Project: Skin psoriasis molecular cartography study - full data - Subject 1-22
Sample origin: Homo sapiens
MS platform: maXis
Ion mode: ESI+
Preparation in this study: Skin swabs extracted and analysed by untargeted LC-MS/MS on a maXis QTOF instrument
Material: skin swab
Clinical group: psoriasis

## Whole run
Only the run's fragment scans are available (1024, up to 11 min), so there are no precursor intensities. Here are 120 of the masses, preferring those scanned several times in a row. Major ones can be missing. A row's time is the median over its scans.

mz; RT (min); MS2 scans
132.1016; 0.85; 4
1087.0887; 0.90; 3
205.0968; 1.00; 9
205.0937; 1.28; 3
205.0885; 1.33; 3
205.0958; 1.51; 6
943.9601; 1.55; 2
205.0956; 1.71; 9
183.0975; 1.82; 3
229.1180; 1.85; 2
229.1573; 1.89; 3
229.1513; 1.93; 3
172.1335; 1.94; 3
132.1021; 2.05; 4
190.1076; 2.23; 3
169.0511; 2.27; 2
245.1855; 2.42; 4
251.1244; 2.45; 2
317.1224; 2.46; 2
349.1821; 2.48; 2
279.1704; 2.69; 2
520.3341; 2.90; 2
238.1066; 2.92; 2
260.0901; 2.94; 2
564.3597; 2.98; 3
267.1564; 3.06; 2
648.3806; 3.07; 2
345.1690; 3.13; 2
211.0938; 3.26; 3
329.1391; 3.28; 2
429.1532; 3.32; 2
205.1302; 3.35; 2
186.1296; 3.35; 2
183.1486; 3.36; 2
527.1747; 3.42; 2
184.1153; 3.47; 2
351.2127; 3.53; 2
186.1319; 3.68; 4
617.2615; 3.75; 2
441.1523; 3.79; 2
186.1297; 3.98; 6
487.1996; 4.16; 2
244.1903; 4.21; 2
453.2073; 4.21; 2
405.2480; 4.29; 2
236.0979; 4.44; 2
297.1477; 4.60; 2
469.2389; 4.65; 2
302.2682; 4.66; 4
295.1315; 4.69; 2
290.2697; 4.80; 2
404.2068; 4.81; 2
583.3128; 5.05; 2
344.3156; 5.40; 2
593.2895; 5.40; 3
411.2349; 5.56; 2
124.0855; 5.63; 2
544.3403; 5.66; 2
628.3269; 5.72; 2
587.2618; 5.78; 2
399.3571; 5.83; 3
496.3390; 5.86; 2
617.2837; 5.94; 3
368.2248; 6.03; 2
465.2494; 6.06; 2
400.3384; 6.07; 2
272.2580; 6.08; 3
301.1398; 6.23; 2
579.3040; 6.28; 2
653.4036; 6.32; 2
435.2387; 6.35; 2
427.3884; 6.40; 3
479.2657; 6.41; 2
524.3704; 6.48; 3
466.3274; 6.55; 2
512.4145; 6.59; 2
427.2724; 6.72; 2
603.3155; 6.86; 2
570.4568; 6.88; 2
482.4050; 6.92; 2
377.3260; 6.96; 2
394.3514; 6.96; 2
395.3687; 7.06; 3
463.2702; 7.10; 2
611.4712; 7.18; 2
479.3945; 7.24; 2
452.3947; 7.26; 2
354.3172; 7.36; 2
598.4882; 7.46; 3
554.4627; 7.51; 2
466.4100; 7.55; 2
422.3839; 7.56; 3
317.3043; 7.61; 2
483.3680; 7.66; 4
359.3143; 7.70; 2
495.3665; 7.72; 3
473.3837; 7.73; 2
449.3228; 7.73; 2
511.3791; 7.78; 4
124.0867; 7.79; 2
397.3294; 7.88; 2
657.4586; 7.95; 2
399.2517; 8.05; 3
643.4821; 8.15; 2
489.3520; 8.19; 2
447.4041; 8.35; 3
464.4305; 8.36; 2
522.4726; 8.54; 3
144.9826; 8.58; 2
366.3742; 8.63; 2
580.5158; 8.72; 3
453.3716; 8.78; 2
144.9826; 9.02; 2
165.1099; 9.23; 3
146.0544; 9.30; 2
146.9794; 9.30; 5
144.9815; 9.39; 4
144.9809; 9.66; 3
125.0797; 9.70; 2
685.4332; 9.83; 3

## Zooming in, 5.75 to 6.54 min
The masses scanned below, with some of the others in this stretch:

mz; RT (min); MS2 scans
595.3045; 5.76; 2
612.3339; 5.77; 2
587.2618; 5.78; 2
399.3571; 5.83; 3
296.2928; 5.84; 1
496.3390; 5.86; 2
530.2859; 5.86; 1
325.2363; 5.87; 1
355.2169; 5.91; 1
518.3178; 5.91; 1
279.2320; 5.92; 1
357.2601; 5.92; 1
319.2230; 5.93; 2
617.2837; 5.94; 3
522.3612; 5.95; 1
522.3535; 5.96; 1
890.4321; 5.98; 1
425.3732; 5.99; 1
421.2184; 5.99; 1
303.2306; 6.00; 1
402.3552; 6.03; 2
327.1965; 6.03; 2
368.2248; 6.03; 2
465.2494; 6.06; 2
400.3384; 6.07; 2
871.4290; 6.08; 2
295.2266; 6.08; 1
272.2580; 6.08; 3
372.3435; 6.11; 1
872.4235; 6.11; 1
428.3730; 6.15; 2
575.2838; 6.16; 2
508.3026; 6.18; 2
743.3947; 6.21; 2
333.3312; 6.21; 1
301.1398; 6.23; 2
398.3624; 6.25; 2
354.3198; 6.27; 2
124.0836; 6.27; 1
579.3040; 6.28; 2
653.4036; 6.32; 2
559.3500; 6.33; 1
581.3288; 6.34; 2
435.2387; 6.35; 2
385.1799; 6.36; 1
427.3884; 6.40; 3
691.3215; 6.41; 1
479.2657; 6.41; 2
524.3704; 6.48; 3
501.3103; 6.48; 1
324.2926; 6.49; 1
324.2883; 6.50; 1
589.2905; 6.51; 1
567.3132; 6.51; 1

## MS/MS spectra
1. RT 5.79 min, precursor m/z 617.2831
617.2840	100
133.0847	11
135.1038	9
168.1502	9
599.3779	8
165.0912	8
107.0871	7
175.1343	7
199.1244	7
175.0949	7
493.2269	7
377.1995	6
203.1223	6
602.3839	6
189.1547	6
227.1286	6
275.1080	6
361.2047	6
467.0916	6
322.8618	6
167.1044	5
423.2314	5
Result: Best ion formula, uncertain: C38H42NaO6+. This ion alone may not settle the call.

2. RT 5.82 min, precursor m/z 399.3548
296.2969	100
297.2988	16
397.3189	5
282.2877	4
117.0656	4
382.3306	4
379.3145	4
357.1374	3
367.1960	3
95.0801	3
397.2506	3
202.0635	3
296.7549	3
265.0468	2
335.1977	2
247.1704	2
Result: Ion formula C23H47N2O3+; adduct and structure open. A better scan would help confirm this.

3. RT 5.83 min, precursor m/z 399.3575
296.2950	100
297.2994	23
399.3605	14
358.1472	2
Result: [M+H]+ of C23H46N2O3; probably pendecamaine, CCCCCCCCCCCCCCCC(=O)NCCC[N+](C)(C)CC(=O)[O-] or a near isomer. Estimated probability 0.80. Class: Carboxylic acids and derivatives.
Assigned peaks:
m/z 296.2950 C19H38NO+ loss of C4H9NO2
m/z 399.3605 precursor

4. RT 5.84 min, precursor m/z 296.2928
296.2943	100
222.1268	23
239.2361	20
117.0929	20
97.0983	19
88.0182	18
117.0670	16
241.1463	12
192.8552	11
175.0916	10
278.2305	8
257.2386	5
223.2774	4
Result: Best ion formula, uncertain: C19H38NO+. A better scan would help confirm this.

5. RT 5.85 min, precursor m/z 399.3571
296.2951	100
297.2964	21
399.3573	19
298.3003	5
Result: [M+H]+ of C23H46N2O3; probably pendecamaine, CCCCCCCCCCCCCCCC(=O)NCCC[N+](C)(C)CC(=O)[O-] or a near isomer. Estimated probability 0.80.
Assigned peaks:
m/z 296.2951 C19H38NO+ loss of C4H9NO2
m/z 399.3573 precursor

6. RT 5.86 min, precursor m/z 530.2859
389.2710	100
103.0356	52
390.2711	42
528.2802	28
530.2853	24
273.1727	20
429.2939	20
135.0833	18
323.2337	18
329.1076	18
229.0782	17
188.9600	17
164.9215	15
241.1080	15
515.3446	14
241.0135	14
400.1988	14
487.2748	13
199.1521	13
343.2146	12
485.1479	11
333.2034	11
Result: Ion formula C26H45NO8P+; adduct and structure open. A better scan would help confirm this.

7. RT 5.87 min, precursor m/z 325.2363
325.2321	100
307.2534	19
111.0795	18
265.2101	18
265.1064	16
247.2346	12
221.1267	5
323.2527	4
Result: Best ion formula, uncertain: C17H34NaO4+. This ion alone may not settle the call.

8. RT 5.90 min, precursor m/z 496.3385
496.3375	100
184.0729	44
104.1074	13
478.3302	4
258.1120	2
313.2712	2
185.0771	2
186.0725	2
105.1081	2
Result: Lipid: LPC 16:0 (C24H50NO7P, [M+H]+).
Assigned peaks:
m/z 104.1074 C5H14NO+
m/z 184.0729 C5H15NO4P+
m/z 313.2712 C19H37O3+ loss of C5H14NO4P
m/z 478.3302 C24H49NO6P+ loss of H2O
m/z 496.3375 precursor

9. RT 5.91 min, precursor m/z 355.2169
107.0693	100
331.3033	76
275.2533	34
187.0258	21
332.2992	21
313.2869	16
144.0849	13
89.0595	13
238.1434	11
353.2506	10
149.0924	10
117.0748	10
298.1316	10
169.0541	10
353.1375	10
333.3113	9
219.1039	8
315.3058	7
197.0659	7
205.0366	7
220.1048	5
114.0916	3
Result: Best ion formula, uncertain: C16H35O6S+. A better scan would help confirm this.

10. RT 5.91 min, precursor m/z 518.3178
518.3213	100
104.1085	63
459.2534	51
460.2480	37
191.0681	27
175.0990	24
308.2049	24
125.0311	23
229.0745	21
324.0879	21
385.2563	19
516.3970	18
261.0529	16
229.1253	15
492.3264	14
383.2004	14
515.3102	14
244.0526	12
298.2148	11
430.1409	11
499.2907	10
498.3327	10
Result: Comes out with scan 8, and together they fit one molecule, C24H50NO7P, as [M+H]+ there and [M+Na]+ here. The ion is then C24H50NNaO7P+.

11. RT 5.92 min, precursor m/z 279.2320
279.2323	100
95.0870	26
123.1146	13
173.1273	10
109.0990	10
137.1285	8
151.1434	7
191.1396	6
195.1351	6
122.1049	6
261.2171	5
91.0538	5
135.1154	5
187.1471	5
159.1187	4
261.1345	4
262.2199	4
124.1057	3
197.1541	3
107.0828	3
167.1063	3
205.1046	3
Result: Ion formula C18H31O2+; adduct and structure open.

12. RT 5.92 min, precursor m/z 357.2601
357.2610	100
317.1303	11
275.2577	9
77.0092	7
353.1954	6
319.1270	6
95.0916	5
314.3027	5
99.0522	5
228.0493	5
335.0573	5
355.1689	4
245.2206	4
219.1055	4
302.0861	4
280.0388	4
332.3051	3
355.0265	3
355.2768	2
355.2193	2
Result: Ion formula C18H38NaO5+; adduct and structure open. This ion alone may not settle the call.

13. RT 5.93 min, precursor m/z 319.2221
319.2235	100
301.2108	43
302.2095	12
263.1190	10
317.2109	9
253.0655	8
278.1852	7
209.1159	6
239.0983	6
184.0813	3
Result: Best ion formula, uncertain: C18H32NaO3+. A better scan would help confirm this.

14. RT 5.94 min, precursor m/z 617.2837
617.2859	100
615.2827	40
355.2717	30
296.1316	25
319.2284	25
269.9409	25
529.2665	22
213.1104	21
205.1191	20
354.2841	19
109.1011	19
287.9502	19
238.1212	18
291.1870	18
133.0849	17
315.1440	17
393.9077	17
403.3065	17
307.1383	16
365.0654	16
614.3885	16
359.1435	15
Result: Best ion formula, uncertain: C38H42NaO6+. This ion alone may not settle the call.

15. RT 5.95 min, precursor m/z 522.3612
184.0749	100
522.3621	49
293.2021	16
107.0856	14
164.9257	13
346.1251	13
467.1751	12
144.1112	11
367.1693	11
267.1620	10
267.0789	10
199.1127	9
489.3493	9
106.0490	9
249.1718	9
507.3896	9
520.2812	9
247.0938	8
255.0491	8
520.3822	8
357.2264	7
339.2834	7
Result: Low-mass fragments fit 107.0856 C8H11+, 106.0490 C3H8NO3+. Formula: undetermined. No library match.

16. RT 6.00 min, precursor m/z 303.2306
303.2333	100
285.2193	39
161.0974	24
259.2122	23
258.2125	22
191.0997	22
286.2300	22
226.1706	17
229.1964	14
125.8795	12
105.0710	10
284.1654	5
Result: Ion C20H31O2+, likely [M+H]+ of C20H30O2; structure open.

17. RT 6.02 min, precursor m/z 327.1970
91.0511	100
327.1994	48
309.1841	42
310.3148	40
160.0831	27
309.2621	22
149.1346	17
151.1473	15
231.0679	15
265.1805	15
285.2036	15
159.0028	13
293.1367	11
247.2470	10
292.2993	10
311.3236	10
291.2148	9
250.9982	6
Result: Best ion formula, uncertain: C18H31O3S+. A better scan would help confirm this. Some main peaks are unassigned, so the spectrum may be mixed.

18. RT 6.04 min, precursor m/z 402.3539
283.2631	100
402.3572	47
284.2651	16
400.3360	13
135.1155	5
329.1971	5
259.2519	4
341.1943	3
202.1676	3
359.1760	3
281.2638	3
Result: Best ion formula, uncertain: C23H48NO4+. A better scan would help confirm this. Estimated probability 0.83.
Assigned peaks:
m/z 135.1155 C10H15+
m/z 283.2631 C18H35O2+ loss of C5H13NO2
m/z 402.3572 precursor

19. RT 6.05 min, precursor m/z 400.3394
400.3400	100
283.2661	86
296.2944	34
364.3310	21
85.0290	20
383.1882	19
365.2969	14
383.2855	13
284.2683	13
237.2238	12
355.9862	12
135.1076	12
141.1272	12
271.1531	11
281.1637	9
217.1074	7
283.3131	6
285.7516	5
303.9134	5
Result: Ion formula C23H46NO4+; adduct and structure open. A better scan would help confirm this.

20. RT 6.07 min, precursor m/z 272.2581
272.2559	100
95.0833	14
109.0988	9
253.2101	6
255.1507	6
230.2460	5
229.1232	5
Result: Ion formula C16H34NO2+; adduct and structure open.

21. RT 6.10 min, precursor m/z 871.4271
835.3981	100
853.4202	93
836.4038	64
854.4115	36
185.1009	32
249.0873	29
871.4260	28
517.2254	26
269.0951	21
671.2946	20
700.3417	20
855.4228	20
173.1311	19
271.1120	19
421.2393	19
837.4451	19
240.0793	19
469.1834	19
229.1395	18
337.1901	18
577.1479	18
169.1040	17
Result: Neutral losses: H2O to 853.4202. Formula: undetermined. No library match.

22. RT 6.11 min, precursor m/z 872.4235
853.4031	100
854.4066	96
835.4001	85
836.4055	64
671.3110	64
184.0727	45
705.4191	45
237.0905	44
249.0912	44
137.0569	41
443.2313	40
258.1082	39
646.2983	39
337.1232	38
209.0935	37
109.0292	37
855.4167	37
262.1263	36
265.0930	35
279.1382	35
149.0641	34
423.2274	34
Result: Neutral losses: 2 H2O to 836.4055. Low-mass fragments fit 109.0292 C6H5O2+. Formula: undetermined. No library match.

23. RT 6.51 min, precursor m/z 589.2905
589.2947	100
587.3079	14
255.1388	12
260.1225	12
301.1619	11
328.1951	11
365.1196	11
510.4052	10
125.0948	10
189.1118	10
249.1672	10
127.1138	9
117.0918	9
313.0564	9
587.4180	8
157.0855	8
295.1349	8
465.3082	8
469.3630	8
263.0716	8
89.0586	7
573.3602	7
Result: Low-mass fragments fit 117.0918 C6H13O2+, 89.0586 C4H9O2+. Commonly read as 89.0586 (polyethylene glycol unit), though other structures fit. Formula: undetermined. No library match.

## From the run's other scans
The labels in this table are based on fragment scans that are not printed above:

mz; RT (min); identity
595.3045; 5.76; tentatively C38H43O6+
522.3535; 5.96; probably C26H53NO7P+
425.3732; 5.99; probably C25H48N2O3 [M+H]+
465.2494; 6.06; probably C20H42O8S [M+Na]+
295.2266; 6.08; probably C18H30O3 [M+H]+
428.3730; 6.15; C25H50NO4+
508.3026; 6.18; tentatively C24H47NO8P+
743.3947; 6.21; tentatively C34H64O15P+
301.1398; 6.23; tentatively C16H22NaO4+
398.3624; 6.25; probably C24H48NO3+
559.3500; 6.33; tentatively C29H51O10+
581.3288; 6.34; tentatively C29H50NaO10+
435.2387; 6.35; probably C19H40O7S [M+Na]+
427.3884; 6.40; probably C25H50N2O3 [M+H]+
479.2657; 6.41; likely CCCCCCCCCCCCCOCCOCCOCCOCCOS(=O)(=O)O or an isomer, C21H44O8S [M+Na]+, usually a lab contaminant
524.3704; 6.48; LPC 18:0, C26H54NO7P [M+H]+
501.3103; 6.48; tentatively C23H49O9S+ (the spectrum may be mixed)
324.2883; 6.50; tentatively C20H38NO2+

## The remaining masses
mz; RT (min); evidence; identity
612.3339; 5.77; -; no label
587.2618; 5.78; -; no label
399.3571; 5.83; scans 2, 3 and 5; likely pendecamaine or an isomer, C23H46N2O3 [M+H]+, usually a lab contaminant
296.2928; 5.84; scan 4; tentatively C19H38NO+
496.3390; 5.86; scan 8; LPC 16:0, C24H50NO7P [M+H]+
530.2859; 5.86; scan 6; probably C26H45NO8P+
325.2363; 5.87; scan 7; tentatively C17H34NaO4+
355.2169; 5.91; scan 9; tentatively C16H35O6S+
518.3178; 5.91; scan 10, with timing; probably [M+Na]+ of the molecule that gives 496.3390 (LPC 16:0)
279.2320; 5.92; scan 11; probably C18H31O2+
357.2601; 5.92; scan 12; probably C18H38NaO5+
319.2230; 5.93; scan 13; tentatively C18H32NaO3+
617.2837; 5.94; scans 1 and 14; tentatively C38H42NaO6+
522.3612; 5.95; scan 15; no label
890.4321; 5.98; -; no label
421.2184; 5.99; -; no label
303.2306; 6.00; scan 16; probably C20H30O2 [M+H]+
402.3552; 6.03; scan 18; tentatively C23H48NO4+
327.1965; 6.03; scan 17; tentatively C18H31O3S+ (the spectrum may be mixed)
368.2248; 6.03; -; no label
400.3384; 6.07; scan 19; probably C23H46NO4+
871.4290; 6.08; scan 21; no label
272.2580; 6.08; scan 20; probably C16H34NO2+
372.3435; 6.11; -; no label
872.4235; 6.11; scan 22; no label
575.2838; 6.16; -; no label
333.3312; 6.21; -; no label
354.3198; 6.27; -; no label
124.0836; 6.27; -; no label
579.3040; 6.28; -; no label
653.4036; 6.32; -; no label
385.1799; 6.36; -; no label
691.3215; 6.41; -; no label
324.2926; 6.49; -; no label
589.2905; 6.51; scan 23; no label
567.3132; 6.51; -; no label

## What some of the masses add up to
- At 5.86 min, 2 masses probably come from one molecule, LPC 16:0 (C24H50NO7P): 496.3390 [M+H]+ and 518.3178 [M+Na]+.